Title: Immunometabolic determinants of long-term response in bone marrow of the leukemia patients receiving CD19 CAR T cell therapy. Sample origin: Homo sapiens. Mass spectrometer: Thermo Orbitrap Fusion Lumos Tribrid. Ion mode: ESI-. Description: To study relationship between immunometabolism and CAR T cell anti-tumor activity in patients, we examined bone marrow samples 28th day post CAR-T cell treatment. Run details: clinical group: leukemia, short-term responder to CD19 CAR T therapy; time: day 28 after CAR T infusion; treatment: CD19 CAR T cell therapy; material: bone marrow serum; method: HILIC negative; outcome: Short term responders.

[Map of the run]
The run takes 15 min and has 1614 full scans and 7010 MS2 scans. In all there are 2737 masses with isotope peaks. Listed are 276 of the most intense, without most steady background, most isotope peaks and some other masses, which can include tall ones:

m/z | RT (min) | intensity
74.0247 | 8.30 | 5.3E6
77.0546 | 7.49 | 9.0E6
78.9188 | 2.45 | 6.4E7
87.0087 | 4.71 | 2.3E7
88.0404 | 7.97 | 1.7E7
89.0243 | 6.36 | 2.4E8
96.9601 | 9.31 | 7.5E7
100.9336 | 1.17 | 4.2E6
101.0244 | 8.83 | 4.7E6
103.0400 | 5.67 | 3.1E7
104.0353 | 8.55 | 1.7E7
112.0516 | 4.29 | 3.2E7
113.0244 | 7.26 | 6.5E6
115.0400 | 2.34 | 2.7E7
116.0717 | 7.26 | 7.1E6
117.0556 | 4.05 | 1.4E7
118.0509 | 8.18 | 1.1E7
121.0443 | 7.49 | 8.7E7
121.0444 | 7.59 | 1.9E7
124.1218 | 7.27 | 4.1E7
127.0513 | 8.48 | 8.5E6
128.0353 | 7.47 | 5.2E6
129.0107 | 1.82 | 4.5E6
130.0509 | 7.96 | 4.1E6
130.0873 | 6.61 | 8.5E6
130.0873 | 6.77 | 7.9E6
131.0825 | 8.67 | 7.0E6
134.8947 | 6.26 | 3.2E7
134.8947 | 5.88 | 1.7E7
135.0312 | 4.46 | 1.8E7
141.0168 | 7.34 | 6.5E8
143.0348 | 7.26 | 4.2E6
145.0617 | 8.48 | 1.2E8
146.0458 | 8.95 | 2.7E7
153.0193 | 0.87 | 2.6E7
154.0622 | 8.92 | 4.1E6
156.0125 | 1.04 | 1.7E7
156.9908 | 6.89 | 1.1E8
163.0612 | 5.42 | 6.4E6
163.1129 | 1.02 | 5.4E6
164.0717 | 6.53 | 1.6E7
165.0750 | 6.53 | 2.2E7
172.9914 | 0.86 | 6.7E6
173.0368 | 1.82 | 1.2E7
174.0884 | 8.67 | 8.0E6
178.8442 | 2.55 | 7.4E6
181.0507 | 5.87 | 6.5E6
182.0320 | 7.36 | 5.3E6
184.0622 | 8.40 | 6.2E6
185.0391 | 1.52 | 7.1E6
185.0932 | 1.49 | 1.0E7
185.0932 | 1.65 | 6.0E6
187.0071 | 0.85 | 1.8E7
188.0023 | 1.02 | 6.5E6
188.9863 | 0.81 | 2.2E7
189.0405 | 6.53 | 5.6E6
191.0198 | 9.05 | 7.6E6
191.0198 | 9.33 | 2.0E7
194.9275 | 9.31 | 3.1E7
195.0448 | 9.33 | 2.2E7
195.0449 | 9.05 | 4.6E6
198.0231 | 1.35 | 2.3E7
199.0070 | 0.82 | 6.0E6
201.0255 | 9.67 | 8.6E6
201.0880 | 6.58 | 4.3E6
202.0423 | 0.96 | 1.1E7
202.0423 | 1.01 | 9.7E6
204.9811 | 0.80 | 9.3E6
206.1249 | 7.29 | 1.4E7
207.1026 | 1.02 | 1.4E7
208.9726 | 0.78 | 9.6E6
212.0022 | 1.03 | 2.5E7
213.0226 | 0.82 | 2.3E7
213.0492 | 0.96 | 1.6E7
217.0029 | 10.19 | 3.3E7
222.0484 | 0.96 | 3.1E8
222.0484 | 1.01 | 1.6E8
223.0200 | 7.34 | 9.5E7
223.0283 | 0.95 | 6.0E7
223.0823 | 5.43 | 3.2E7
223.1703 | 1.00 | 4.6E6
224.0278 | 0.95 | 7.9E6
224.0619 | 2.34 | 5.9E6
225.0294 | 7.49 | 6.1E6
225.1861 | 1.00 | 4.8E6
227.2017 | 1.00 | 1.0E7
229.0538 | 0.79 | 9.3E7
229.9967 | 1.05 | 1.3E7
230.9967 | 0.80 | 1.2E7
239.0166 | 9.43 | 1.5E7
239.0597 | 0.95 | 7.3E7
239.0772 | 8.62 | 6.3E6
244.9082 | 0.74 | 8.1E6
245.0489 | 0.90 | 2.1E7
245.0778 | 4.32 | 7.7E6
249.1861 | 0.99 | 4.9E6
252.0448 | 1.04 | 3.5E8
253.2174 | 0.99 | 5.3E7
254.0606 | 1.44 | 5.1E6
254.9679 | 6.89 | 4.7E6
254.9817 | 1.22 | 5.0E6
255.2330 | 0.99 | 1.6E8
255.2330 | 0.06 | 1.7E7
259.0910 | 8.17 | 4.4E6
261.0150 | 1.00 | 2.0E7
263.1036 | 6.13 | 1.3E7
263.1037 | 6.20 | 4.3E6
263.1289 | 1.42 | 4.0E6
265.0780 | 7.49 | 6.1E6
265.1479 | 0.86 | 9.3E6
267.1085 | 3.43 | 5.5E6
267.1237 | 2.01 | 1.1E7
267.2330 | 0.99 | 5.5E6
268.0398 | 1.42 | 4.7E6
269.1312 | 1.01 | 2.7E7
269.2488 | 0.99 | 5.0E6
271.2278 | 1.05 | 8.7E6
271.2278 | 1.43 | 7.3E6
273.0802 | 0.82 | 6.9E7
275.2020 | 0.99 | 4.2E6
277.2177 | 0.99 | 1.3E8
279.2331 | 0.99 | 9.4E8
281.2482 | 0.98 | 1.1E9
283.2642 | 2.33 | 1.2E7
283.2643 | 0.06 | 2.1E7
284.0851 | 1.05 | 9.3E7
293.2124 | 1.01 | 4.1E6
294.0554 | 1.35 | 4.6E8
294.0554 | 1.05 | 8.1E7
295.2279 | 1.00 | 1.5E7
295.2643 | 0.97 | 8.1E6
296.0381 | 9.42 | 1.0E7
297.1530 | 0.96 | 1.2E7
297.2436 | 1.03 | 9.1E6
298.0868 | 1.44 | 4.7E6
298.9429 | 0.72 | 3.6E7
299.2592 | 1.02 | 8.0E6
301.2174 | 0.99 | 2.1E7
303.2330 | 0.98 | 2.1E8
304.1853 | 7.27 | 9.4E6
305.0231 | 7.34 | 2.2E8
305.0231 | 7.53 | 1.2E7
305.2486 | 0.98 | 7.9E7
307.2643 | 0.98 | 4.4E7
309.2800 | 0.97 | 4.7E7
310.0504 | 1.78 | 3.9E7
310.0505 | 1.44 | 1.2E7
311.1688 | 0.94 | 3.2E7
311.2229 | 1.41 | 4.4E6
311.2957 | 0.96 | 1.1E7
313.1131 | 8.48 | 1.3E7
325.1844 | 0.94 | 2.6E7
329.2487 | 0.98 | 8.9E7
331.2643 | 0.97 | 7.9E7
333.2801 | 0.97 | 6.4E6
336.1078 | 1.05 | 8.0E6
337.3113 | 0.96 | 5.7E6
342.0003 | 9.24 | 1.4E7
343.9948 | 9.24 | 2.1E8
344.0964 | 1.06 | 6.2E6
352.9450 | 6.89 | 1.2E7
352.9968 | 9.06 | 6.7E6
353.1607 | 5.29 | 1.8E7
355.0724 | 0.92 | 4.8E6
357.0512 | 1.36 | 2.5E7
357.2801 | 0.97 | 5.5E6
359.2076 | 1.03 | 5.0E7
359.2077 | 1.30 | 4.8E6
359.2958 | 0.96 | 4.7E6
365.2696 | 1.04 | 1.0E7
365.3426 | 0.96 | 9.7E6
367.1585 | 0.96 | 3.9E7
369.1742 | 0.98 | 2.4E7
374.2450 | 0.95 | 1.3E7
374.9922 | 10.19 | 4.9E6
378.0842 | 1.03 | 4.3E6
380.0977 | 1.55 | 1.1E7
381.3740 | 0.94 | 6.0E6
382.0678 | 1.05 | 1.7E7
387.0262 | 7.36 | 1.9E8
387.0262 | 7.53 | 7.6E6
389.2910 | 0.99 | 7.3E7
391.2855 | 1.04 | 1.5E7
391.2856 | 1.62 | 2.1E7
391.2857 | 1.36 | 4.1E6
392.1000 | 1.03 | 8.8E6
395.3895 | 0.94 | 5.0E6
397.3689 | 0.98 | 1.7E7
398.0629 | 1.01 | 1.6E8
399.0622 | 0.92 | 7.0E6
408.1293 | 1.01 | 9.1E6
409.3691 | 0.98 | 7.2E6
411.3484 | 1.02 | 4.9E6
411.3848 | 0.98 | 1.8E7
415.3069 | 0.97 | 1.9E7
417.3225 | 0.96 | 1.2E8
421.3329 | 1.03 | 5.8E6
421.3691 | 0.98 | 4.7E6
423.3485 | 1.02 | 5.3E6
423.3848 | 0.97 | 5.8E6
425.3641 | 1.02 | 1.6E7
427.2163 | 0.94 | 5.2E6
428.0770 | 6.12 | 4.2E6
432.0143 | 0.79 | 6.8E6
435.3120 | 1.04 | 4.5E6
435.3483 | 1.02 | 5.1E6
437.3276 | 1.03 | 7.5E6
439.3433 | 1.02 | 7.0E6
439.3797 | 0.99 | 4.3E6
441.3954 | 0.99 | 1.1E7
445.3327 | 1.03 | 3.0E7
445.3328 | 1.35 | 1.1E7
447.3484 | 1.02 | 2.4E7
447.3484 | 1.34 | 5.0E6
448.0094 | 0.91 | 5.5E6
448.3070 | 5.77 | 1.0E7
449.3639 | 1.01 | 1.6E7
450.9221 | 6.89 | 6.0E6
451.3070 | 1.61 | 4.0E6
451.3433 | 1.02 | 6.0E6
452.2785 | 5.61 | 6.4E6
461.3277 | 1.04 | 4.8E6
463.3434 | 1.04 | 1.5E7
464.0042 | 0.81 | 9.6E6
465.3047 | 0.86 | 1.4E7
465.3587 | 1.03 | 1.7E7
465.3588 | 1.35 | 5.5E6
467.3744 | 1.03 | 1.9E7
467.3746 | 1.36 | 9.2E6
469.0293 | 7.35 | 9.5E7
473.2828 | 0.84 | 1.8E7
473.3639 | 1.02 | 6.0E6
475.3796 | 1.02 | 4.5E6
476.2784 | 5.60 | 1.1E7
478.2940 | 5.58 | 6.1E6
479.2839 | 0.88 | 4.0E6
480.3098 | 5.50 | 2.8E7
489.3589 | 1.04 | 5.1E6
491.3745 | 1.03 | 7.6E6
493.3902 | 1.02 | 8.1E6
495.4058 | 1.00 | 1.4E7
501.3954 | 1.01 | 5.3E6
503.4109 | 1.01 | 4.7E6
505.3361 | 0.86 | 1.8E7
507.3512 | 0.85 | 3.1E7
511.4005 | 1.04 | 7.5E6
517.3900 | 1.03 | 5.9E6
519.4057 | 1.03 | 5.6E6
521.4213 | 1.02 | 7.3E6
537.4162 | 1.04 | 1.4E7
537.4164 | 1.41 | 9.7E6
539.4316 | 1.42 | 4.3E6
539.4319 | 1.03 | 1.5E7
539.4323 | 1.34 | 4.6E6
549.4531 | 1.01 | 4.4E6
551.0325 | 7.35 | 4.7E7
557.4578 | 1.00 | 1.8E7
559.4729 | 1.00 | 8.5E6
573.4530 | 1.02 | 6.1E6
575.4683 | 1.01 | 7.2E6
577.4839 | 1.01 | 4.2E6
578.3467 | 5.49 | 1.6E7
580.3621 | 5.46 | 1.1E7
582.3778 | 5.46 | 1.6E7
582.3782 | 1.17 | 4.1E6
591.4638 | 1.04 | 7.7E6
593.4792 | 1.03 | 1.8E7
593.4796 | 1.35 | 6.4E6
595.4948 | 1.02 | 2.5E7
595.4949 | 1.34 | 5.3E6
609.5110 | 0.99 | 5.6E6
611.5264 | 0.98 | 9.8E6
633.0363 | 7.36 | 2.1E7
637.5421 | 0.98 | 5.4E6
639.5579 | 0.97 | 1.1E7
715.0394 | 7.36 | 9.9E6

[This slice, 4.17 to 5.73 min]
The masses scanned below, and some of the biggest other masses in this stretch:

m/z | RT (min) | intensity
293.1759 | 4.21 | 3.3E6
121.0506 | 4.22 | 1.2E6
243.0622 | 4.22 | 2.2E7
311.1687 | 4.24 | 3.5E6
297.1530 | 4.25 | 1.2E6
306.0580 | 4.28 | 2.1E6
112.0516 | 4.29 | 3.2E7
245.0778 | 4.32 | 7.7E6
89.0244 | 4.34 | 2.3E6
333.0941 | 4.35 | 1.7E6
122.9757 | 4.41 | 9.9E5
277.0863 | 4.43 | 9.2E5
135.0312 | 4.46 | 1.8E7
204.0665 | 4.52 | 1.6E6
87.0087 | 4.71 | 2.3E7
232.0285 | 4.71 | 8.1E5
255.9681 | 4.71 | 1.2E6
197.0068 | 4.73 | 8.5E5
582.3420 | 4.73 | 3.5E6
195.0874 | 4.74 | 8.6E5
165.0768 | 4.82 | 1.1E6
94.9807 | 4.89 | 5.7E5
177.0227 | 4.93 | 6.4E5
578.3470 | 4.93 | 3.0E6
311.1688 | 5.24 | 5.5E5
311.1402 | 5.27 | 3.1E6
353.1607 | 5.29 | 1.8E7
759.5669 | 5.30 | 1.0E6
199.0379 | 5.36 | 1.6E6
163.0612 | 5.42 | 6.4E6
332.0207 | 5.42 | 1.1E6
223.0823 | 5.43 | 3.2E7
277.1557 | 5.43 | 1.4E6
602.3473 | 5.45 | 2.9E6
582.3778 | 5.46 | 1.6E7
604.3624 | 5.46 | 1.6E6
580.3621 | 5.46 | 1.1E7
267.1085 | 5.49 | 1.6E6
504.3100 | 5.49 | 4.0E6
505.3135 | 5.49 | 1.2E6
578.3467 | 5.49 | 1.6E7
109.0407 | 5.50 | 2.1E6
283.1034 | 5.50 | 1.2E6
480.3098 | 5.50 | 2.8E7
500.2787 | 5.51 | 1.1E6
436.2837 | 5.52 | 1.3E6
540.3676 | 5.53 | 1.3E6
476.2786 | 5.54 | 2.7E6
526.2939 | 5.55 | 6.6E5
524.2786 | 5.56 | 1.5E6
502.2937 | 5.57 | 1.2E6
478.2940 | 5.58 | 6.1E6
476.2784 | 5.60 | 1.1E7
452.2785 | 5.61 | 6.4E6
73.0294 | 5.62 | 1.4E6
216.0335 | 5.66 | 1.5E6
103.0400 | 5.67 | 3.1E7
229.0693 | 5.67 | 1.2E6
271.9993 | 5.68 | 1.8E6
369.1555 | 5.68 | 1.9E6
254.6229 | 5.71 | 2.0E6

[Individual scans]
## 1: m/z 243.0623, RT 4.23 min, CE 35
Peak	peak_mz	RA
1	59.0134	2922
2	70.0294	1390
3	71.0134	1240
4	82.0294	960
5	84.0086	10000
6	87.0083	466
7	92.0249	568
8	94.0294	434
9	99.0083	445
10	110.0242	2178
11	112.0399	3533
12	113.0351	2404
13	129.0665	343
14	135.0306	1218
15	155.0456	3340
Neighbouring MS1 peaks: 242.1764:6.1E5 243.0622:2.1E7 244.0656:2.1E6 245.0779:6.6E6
Ion formula C9H11N2O6-; adduct and structure open. Confidence 1.00. Class: Organooxygen compounds.
Fragment ions: 59.0134: C2H3O2- (loss of C7H8N2O4) | 70.0294: C3H4NO- (loss of C6H7NO5) | 71.0134: C3H3O2- (loss of C6H8N2O4) | 82.0294: C4H4NO- (loss of C5H7NO5) | 84.0086: C3H2NO2- (loss of C6H9NO4) | 87.0083: C3H3O3- (loss of C6H8N2O3) | 94.0294: C5H4NO- (loss of C4H7NO5) | 99.0083: C4H3O3- (loss of C5H8N2O3) | 110.0242: C5H4NO2- (loss of C4H7NO4) | 112.0399: C5H6NO2- (loss of C4H5NO4) | 113.0351: C4H5N2O2- (loss of C5H6O4) | 155.0456: C6H7N2O3- (loss of C3H4O3)

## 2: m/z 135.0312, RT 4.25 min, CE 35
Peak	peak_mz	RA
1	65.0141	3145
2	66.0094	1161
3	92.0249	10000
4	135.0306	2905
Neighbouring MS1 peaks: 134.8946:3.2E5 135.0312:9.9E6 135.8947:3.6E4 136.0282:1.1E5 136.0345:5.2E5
Ion formula C5H3N4O-; adduct and structure open. Confidence 1.00. Class: Imidazopyrimidines.
Fragment ions: 65.0141: C3HN2- (loss of C2H2N2O) | 92.0249: C4H2N3- (loss of HNCO) | 135.0306: C5H3N4O- (precursor)

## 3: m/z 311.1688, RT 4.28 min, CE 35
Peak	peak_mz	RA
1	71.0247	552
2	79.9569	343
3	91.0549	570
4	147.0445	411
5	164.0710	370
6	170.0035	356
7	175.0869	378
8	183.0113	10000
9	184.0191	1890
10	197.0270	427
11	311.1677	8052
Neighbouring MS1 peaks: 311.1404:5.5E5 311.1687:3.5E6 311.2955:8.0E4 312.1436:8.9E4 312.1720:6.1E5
C17H27O3S-; most likely C17H28O3S as [M-H]-. No structure assigned. Confidence 1.00.
Fragment ions: 91.0549: C7H7- | 147.0445: C9H7O2- | 183.0113: C8H7O3S- (loss of C9H20) | 184.0191: C8H8O3S-• | 197.0270: C9H9O3S- (loss of C8H18) | 311.1677: C17H27O3S- (precursor)
Chance of each structure for C17H28O3S [M-H]-: 4-undecan-6-ylbenzenesulfonic acid, CCCCCC(CCCCC)c1ccc(S(=O)(=O)O)cc1 4% | 4-undecan-2-ylbenzenesulfonic acid, CCCCCCCCCC(C)c1ccc(S(=O)(=O)O)cc1 4% | 4-undecan-3-ylbenzenesulfonic acid, CCCCCCCCC(CC)c1ccc(S(=O)(=O)O)cc1 3% | C11-LAS, CCCCCCC(CCCC)c1ccc(S(=O)(=O)O)cc1 3% | none of these 86%

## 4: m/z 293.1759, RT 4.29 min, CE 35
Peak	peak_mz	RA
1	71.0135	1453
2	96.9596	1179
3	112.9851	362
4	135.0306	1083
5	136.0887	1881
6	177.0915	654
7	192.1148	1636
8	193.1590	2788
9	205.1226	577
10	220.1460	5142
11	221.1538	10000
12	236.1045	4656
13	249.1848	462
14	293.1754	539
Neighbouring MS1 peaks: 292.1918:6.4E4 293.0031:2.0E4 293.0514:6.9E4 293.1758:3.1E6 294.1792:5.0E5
Ion formula C17H25O4-; adduct and structure open. Confidence 1.00. Class: Prenol lipids.
Fragment ions: 71.0135: C3H3O2- | 136.0887: C9H12O-• | 177.0915: C11H13O2- (loss of C6H12O2) | 192.1148: C12H16O2-• | 193.1590: C13H21O- (loss of C4H4O3) | 205.1226: C13H17O2- (loss of C4H8O2) | 220.1460: C14H20O2-• | 221.1538: C14H21O2- (loss of C3H4O2) | 236.1045: C13H16O4-• | 249.1848: C16H25O2- (loss of CO2) | 293.1754: C17H25O4- (precursor)

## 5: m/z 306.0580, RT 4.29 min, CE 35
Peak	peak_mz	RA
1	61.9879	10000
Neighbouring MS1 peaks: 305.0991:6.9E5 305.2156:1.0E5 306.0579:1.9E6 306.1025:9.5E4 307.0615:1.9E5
Level 4: C9H12N3O9-.

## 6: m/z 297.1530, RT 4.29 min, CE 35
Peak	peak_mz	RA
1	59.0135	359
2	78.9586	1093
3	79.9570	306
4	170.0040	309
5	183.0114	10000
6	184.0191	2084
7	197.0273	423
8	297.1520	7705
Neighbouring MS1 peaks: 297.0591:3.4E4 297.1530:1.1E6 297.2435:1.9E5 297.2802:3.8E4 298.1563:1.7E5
C16H25O3S-; most likely C16H26O3S as [M-H]-. No structure assigned. Confidence 0.98. Class: Benzene and substituted derivatives.
Fragment ions: 183.0114: C8H7O3S- (loss of C8H18) | 184.0191: C8H8O3S-• | 197.0273: C9H9O3S- (loss of C7H16) | 297.1520: C16H25O3S- (precursor)
Chance of each structure for C16H26O3S [M-H]-: 4-decan-3-ylbenzenesulfonic acid, CCCCCCCC(CC)c1ccc(S(=O)(=O)O)cc1 12% | 4-decan-2-ylbenzenesulfonic acid, CCCCCCCCC(C)c1ccc(S(=O)(=O)O)cc1 7% | 4-decylbenzenesulfonic acid, CCCCCCCCCCc1ccc(S(=O)(=O)O)cc1 5% | 4-decan-5-ylbenzenesulfonic acid, CCCCCC(CCCC)c1ccc(S(=O)(=O)O)cc1 4% | C10-LAS, CCCCCCC(CCC)c1ccc(S(=O)(=O)O)cc1 4% | none of these 68%

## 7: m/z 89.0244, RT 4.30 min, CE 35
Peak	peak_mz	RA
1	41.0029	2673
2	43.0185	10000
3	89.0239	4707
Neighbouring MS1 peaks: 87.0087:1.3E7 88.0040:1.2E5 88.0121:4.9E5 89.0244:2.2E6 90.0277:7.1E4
Ion formula C3H5O3-; adduct and structure open. Confidence 1.00.
Fragment ions: 41.0029: C2HO- (loss of CH4O2) | 43.0185: C2H3O- (loss of CH2O2) | 89.0239: C3H5O3- (precursor)

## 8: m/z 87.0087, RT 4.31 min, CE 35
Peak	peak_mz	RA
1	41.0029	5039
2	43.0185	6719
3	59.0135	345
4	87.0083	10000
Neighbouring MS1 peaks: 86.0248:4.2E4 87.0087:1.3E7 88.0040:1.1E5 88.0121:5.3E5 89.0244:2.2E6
Ion formula C3H3O3-; adduct and structure open. Possibly formed in the source. Confidence 1.00.
Fragment ions: 41.0029: C2HO- (loss of CH2O2) | 43.0185: C2H3O- (loss of CO2) | 59.0135: C2H3O2- (loss of CO) | 87.0083: C3H3O3- (precursor)

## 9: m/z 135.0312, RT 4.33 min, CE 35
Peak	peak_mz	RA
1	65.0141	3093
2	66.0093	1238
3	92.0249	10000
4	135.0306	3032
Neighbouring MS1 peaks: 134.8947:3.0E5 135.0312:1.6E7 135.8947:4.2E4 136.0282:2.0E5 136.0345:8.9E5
Ion formula C5H3N4O-; adduct and structure open. Confidence 1.00. Class: Imidazopyrimidines.
Fragment ions: 65.0141: C3HN2- (loss of C2H2N2O) | 92.0249: C4H2N3- (loss of HNCO) | 135.0306: C5H3N4O- (precursor)

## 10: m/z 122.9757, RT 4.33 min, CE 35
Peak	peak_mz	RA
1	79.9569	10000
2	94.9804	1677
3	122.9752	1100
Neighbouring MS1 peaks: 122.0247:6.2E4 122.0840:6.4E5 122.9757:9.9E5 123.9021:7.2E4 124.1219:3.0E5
C2H3O4S-; most likely C2H4O4S as [M-H]-. No structure assigned. Confidence 1.00. Class: Organic sulfonic acids and derivatives.
Fragment ions: 94.9804: CH3O3S- (loss of CO) | 122.9752: C2H3O4S- (precursor)
Chance of each structure for C2H4O4S [M-H]-: Sulfoacetaldehyde, O=CCS(=O)(=O)O 48% | oxirane-2-sulfonic acid, O=S(=O)(O)C1CO1 4% | none of these 48%

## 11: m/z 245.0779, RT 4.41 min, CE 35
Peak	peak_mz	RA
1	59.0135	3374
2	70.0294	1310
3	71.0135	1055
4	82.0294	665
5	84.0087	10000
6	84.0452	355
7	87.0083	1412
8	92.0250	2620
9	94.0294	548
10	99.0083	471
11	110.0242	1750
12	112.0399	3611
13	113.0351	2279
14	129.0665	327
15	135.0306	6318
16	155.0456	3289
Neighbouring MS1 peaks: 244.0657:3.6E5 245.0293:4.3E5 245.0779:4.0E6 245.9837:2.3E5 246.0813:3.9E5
C9H13N2O6-; most likely C9H14N2O6 as [M-H]-. No structure assigned. Confidence 0.98.
Fragment ions: 59.0135: C2H3O2- (loss of C7H10N2O4) | 70.0294: C3H4NO- (loss of C6H9NO5) | 71.0135: C3H3O2- (loss of C6H10N2O4) | 82.0294: C4H4NO- (loss of C5H9NO5) | 84.0087: C3H2NO2- (loss of C6H11NO4) | 87.0083: C3H3O3- (loss of C6H10N2O3) | 99.0083: C4H3O3- (loss of C5H10N2O3) | 110.0242: C5H4NO2- (loss of C4H9NO4) | 112.0399: C5H6NO2- (loss of C4H7NO4) | 113.0351: C4H5N2O2- (loss of C5H8O4) | 155.0456: C6H7N2O3- (loss of C3H6O3)
Chance of each structure for C9H14N2O6 [M-H]-: 5,6-Dihydrouridine, O=C1CCN(C2OC(CO)C(O)C2O)C(=O)N1 41% | none of these 59%

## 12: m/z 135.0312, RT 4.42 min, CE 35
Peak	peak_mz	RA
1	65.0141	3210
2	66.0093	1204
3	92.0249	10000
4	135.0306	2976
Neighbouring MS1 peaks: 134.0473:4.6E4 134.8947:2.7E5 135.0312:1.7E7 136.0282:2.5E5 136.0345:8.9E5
Ion formula C5H3N4O-; adduct and structure open. Confidence 1.00. Class: Imidazopyrimidines.
Fragment ions: 65.0141: C3HN2- (loss of C2H2N2O) | 92.0249: C4H2N3- (loss of HNCO) | 135.0306: C5H3N4O- (precursor)

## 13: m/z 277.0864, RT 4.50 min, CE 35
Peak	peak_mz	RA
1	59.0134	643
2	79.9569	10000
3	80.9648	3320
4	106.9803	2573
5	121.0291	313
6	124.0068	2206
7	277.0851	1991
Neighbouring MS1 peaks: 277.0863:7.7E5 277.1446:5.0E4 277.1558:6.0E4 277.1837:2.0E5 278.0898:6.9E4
C10H17N2O5S-; most likely C10H18N2O5S as [M-H]-. No structure assigned. Confidence 0.97.
Fragment ions: 59.0134: C2H3O2- | 80.9648: HO3S- (loss of C10H16N2O2) | 106.9803: C2H3O3S- (loss of C8H14N2O2) | 124.0068: C2H6NO3S- (loss of C8H11NO2) | 277.0851: C10H17N2O5S- (precursor)
Chance of each structure for C10H18N2O5S [M-H]-: O=C(CCCNC(=O)C1CC1)NCCS(=O)(=O)O (in silico) 7% | C=C(C)C(=O)NCCCC(=O)NCCS(=O)(=O)O (in silico) 5% | none of these 88%

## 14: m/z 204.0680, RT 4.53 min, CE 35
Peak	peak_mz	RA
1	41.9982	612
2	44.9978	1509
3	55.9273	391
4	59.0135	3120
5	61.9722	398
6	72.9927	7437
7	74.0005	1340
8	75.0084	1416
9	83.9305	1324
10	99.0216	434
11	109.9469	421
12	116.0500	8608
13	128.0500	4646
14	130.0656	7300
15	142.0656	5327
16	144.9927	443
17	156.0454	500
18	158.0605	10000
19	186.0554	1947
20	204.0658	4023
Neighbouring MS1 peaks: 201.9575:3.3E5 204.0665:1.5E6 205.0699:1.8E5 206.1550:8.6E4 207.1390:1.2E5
Ion formula C11H10NO3-; adduct and structure open. Confidence 0.92. Class: Indoles and derivatives.
Fragment ions: 41.9982: CNO- (loss of C10H10O2) | 44.9978: CHO2- (loss of C10H9NO) | 59.0135: C2H3O2- (loss of C9H7NO) | 72.9927: C2HO3- (loss of C9H9N) | 75.0084: C2H3O3- (loss of C9H7N) | 116.0500: C8H6N- (loss of C3H4O3) | 128.0500: C9H6N- (loss of C2H4O3) | 130.0656: C9H8N- (loss of C2H2O3) | 142.0656: C10H8N- (loss of CH2O3) | 156.0454: C10H6NO- (loss of CH4O2) | 158.0605: C10H8NO- (loss of CH2O2) | 186.0554: C11H8NO2- (loss of H2O) | 204.0658: C11H10NO3- (precursor)

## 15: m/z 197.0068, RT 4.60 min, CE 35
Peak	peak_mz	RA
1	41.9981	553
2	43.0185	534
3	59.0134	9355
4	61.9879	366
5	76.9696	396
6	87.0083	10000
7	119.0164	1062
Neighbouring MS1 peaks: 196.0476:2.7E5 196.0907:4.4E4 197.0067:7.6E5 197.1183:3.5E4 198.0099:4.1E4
C6H6NaO6-; most likely C5H6O4 as [M-H+HCOONa]-. No structure assigned. Another ion of the same compound would help confirm this. Confidence 0.90.
Fragment ions: 43.0185: C2H3O- (loss of C4H3NaO5) | 59.0134: C2H3O2- (loss of C4H3NaO4) | 87.0083: C3H3O3- (loss of C3H3NaO3)

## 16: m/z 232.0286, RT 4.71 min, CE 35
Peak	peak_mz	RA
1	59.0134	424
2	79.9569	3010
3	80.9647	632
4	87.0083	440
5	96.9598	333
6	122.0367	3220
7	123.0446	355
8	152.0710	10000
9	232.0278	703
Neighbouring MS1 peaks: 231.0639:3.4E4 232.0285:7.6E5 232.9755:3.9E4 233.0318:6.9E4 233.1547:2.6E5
C8H10NO5S-; most likely C8H11NO5S as [M-H]-. No structure assigned. Confidence 1.00. Class: Organic sulfuric acids and derivatives.
Fragment ions: 59.0134: C2H3O2- (loss of C6H7NO3S) | 80.9647: HO3S- (loss of C8H9NO2) | 87.0083: C3H3O3- (loss of C5H7NO2S) | 122.0367: C7H6O2-• | 152.0710: C8H10NO2- (loss of SO3) | 232.0278: C8H10NO5S- (precursor)
Chance of each structure for C8H11NO5S [M-H]-: dopamine 4-O-sulfate, NCCc1ccc(OS(=O)(=O)O)c(O)c1 8% | dopamine 3-O-sulfate, NCCc1ccc(O)c(OS(=O)(=O)O)c1 8% | none of these 84%

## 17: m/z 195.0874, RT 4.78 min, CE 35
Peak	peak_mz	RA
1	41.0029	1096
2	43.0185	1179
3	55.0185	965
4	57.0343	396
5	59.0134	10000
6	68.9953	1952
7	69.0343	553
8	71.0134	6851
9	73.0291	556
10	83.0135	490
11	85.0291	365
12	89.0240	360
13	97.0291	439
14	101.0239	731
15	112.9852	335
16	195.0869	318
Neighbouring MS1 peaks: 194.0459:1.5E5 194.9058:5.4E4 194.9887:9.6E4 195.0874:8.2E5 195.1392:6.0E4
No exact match. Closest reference: Mannitol, OCC(O)C(O)C(O)C(O)CO ([M+HCOO]- 227.0772), shifted by -31.9898 (-O2). So [M+HCOO]- of C6H14O4. The formula is firmer than the structure.
Fragment ions: 41.0029: C2HO- | 55.0185: C3H3O- | 57.0343: C3H5O- (loss of C4H10O5) | 59.0134: C2H3O2- (loss of C5H12O4) | 69.0343: C4H5O- | 71.0134: C3H3O2- | 73.0291: C3H5O2- (loss of C4H10O4) | 83.0135: C4H3O2- | 85.0291: C4H5O2- | 89.0240: C3H5O3- (loss of C4H10O3) | 97.0291: C5H5O2- | 101.0239: C4H5O3- | 195.0869: C7H15O6- (precursor)

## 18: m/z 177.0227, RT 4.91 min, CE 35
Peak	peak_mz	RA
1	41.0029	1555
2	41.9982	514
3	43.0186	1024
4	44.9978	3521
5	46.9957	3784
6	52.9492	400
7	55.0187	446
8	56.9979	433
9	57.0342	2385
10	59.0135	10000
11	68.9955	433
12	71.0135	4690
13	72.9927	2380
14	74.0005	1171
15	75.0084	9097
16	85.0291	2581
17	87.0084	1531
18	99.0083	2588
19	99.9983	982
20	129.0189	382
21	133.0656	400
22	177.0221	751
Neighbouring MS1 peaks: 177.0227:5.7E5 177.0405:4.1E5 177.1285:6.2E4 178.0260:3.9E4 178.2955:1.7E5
C6H9O4S-; most likely C6H10O4S as [M-H]-. No structure assigned. Confidence 0.91. Class: Organooxygen compounds.
Fragment ions: 41.0029: C2HO- (loss of C4H8O3S) | 43.0186: C2H3O- (loss of C4H6O3S) | 44.9978: CHO2- (loss of C5H8O2S) | 46.9957: CH3S- (loss of C5H6O4) | 55.0187: C3H3O- (loss of C3H6O3S) | 56.9979: C2HO2- (loss of C4H8O2S) | 57.0342: C3H5O- (loss of C3H4O3S) | 59.0135: C2H3O2- (loss of C4H6O2S) | 71.0135: C3H3O2- (loss of C3H6O2S) | 72.9927: C2HO3- (loss of C4H8OS) | 75.0084: C2H3O3- (loss of C4H6OS) | 85.0291: C4H5O2- (loss of C2H4O2S) | 87.0084: C3H3O3- (loss of C3H6OS) | 99.0083: C4H3O3- (loss of C2H6OS) | 177.0221: C6H9O4S- (precursor)
Chance of each structure for C6H10O4S [M-H]-: 2,3-dihydroxy-5-methylthio-4-pentenoic acid, CSC=CC(O)C(O)C(=O)O 13% | CSCC1OC(=O)C(O)C1O (in silico) 10% | 3-hydroxy-5-methylsulfanyloxolane-2-carboxylic acid, CSC1CC(O)C(C(=O)O)O1 4% | none of these 73%

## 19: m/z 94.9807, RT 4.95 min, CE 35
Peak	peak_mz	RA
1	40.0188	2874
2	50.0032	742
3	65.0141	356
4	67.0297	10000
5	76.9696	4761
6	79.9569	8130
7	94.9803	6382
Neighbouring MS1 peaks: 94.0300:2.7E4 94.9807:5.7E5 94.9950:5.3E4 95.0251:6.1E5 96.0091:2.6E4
Ion formula CH3O3S-; adduct and structure open. Possibly formed in the source. Confidence 0.94. The spectrum may be mixed.
Fragment ions: 76.9696: CHO2S- (loss of H2O) | 94.9803: CH3O3S- (precursor)

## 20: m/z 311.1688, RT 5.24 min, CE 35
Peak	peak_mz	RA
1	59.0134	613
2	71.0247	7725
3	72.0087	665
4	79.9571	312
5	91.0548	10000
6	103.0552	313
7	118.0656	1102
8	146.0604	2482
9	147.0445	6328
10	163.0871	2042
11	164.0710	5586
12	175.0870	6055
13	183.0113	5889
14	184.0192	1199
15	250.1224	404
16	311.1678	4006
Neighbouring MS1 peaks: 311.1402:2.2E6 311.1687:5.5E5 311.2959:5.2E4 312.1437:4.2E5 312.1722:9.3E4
Ion formula C17H27O3S-; adduct and structure open. A better scan would help confirm this. The spectrum may be mixed.

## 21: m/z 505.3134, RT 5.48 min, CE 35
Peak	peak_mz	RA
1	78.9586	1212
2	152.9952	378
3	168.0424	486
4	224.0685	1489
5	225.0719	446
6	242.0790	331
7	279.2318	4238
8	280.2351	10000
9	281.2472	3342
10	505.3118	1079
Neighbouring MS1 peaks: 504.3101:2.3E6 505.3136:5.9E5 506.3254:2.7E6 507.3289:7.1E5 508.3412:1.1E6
C25H47NO7P-; most likely C25H48NO7P as [M-H]-. No structure assigned. Confidence 0.92. Class: Glycerophospholipids. What was isolated is the M+1 isotope of that ion.

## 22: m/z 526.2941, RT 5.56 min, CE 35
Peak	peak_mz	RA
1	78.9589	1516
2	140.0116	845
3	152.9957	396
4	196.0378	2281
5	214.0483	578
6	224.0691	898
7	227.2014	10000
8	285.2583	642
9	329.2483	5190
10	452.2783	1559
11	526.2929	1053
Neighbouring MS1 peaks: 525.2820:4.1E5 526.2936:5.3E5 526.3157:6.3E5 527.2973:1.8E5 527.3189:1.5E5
Best ion formula, uncertain: C27H45NO7P-. Confidence 0.62. The spectrum may be mixed.
Fragment ions: 78.9589: O3P- | 140.0116: C2H7NO4P- | 196.0378: C5H11NO5P- | 214.0483: C5H13NO6P- | 224.0691: C7H15NO5P- | 227.2014: C14H27O2- | 285.2583: C21H33- | 526.2929: C27H45NO7P- (precursor)

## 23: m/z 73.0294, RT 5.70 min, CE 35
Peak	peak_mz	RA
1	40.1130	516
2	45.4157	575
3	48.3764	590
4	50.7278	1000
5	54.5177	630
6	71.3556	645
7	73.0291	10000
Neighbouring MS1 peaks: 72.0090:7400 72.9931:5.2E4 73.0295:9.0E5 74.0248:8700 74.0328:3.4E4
Ion formula C3H5O2-; adduct and structure open. A better scan would help confirm this.

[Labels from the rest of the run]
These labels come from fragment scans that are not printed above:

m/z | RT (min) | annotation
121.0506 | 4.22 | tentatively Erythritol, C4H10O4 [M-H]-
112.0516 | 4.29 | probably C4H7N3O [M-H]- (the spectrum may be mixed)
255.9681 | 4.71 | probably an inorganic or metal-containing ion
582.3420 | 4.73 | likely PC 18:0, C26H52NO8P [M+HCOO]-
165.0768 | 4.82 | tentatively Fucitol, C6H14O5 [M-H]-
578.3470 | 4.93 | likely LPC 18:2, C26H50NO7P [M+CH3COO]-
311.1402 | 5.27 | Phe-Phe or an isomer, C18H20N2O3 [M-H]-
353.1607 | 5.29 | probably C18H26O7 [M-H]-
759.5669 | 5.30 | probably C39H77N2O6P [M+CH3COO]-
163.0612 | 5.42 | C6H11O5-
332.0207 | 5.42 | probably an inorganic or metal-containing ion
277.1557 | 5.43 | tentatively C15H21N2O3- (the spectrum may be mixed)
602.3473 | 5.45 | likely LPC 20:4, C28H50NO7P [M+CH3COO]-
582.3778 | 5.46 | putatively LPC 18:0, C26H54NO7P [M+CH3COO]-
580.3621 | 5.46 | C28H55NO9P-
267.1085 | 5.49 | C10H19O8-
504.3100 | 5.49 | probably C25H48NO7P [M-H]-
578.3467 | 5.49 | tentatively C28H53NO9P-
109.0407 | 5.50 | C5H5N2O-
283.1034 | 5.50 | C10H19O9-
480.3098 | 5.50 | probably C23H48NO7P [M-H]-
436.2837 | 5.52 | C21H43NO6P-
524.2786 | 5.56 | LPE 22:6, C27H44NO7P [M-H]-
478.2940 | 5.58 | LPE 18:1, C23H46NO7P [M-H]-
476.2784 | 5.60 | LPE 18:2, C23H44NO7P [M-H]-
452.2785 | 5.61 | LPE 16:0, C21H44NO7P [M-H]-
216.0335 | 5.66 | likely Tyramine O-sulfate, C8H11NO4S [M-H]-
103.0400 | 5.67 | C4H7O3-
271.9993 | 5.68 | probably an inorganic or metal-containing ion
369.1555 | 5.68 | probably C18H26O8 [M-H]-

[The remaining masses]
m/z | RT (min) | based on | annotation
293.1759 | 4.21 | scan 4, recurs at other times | C17H25O4- (perhaps background, or a peak's tail)
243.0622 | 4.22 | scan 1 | C9H11N2O6-
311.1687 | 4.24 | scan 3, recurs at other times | probably C17H28O3S [M-H]- (perhaps background, or a peak's tail)
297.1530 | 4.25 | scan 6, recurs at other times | probably C16H26O3S [M-H]- (perhaps background, or a peak's tail)
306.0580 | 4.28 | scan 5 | C9H12N3O9-
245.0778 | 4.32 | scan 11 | probably C9H14N2O6 [M-H]-
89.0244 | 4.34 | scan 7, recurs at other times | C3H5O3- (perhaps background, or a peak's tail)
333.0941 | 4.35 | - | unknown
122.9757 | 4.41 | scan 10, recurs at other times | probably C2H4O4S [M-H]- (perhaps background, or a peak's tail)
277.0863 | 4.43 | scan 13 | probably C10H18N2O5S [M-H]-
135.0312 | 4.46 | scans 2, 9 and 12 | C5H3N4O-
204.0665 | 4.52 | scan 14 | C11H10NO3-
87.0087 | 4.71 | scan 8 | C3H3O3-
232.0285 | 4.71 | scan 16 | probably C8H11NO5S [M-H]-
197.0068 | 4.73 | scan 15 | probably C5H6O4 [M-H+HCOONa]-
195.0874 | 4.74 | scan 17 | probably C6H14O4 [M+HCOO]-
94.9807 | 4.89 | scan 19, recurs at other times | probably CH3O3S- (the spectrum may be mixed) (perhaps background, or a peak's tail)
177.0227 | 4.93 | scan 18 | probably C6H10O4S [M-H]-
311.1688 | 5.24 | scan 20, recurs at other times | probably C17H27O3S- (the spectrum may be mixed) (perhaps background, or a peak's tail)
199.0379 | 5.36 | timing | probably [M+Cl]- of the molecule that gives 163.0612 (C6H12O5)
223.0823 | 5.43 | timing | probably [M+CH3COO]- of the molecule that gives 163.0612 (C6H12O5)
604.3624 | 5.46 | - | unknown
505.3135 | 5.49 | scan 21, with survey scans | probably an isotope peak of 504.3100
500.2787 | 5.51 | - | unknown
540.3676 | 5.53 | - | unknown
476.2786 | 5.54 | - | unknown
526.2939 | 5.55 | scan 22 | tentatively C27H45NO7P- (the spectrum may be mixed)
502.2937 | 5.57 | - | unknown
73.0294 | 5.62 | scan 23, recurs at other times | probably C3H5O2- (perhaps background, or a peak's tail)
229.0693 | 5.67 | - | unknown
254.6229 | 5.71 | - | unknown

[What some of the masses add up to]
- At 5.42 min, 3 masses probably come from one molecule, C6H12O5: 163.0612 [M-H]-, 223.0823 [M+CH3COO]- and 199.0379 [M+Cl]-.